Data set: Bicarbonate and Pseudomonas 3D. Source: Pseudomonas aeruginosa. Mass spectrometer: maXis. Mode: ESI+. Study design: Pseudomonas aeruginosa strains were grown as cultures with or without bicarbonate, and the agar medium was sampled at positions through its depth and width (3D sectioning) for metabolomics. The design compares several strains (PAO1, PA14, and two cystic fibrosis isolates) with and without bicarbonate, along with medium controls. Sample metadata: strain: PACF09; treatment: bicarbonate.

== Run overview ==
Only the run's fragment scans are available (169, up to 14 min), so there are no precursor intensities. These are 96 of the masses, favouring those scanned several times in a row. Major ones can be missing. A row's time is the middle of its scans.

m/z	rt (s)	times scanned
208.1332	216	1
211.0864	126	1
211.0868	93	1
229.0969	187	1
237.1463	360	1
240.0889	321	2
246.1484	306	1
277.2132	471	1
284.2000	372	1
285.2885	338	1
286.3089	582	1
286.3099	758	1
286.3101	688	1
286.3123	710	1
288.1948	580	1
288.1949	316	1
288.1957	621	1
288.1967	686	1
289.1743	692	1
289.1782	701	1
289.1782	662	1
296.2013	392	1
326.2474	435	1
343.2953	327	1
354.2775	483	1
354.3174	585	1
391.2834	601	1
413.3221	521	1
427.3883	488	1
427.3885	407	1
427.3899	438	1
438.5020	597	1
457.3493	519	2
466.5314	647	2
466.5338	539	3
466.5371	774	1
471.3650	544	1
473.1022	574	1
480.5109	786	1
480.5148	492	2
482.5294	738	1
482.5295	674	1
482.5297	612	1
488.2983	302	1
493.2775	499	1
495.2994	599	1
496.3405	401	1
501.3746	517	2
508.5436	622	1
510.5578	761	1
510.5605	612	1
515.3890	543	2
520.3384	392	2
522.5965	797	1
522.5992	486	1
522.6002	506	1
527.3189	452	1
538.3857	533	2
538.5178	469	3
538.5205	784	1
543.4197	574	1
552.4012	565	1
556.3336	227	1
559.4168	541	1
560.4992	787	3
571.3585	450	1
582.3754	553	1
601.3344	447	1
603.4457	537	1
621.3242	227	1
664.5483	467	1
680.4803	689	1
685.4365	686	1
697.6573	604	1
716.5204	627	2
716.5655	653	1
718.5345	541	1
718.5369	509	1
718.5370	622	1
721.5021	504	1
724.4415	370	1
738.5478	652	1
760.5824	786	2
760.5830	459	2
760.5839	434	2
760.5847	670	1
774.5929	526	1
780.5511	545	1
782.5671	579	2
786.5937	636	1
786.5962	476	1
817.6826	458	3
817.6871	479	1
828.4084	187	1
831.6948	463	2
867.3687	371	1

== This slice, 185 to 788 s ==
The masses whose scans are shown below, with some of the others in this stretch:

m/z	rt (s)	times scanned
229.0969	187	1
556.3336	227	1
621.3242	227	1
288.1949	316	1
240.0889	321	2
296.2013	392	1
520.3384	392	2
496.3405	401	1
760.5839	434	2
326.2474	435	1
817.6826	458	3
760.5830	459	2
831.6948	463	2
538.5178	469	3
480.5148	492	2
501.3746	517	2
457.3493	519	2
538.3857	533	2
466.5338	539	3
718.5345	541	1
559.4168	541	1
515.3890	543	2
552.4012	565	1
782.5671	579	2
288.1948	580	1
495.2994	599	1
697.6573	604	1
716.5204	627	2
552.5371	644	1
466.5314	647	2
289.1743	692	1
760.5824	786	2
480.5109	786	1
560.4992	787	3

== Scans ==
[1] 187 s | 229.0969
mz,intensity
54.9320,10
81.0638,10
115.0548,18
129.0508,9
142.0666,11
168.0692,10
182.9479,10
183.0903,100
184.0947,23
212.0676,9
Assigned product ions: 183.0903 C12H11N2+, 115.0548 C9H7+. C13H13N2O2+; most likely C13H12N2O2 as [M+H]+. No structure assigned.

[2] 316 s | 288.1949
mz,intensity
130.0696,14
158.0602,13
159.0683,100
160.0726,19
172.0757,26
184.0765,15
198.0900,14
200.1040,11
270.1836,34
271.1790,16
Composition C18H26NO2+; not identified further.

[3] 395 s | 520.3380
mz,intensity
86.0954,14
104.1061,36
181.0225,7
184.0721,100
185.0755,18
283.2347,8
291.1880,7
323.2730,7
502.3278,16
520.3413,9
Fragments: 502.3278 C26H49NO6P+, 184.0721 C5H15NO4P+, 104.1061 C5H14NO+, 86.0954 C5H12N+. Fragments are those of a lysophosphatidylcholine. Mass fits LPC 18:2, C26H50NO7P, as [M+H]+. The chain is known only by its carbons and double bonds.

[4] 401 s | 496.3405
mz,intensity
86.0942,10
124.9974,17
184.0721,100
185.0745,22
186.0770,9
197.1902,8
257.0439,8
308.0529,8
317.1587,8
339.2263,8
Composition C24H51NO7P+; not identified further. Class: Glycerophospholipids.

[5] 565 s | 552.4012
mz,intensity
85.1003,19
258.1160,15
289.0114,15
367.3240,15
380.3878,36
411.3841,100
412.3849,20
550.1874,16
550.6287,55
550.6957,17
Level 3: LPE 23:0 | C28H58NO7P | [M+H]+.

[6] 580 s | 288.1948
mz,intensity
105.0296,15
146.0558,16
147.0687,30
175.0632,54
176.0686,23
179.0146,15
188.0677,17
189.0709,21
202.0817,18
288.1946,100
Ion formula probably C18H26NO2+. Some main peaks are unassigned, so the spectrum may be mixed.

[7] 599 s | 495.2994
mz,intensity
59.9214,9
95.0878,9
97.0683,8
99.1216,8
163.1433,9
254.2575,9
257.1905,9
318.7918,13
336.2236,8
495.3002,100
Ion formula probably C31H40N2NaO2+. Another ion of the same compound would help confirm this.

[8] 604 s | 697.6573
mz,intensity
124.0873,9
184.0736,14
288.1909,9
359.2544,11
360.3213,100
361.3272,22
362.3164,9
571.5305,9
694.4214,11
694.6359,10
Composition C44H86N2NaO2+; not identified further. Another ion of the same compound would help confirm this.

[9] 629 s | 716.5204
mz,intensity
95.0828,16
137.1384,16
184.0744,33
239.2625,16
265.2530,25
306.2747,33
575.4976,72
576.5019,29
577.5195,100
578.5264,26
Ion formula probably C39H75NO8P+.

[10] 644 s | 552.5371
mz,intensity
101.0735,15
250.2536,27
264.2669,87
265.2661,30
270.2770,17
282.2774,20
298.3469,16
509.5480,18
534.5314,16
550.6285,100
Level 3: Cer 35:1;O2 | C35H69NO3 | [M+H]+.

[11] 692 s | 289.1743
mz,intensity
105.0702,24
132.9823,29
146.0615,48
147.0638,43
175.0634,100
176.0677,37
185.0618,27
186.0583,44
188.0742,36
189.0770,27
Fragments with one fitting formula: 105.0702 C8H9+.

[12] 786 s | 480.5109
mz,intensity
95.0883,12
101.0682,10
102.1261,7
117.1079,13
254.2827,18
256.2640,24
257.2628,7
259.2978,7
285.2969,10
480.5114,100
Ion formula probably C32H66NO+. A better scan would help confirm this.

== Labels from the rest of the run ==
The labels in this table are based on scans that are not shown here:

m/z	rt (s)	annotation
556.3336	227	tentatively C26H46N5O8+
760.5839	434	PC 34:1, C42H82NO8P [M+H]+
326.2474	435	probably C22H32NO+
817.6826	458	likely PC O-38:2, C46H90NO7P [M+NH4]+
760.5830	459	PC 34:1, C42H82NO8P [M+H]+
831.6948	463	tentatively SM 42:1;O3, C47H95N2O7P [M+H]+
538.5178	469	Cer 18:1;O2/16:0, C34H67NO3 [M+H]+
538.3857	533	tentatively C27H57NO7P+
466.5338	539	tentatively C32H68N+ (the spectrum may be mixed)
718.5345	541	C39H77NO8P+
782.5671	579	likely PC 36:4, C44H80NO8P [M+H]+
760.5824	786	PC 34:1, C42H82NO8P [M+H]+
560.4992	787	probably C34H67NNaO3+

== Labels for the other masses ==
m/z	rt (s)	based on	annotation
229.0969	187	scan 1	probably C13H12N2O2 [M+H]+
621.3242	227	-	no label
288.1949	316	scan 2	C18H26NO2+
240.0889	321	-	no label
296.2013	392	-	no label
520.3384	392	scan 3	LPC 18:2, C26H50NO7P [M+H]+
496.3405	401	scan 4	C24H51NO7P+
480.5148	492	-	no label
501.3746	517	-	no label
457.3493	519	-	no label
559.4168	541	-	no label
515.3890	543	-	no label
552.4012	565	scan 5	LPE 23:0, C28H58NO7P [M+H]+
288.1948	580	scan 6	tentatively C18H26NO2+ (the spectrum may be mixed)
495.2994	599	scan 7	tentatively C31H40N2NaO2+
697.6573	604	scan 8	probably C44H86N2NaO2+
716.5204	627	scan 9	tentatively C39H75NO8P+
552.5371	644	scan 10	Cer 35:1;O2, C35H69NO3 [M+H]+
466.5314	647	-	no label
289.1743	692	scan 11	no label
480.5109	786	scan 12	tentatively C32H66NO+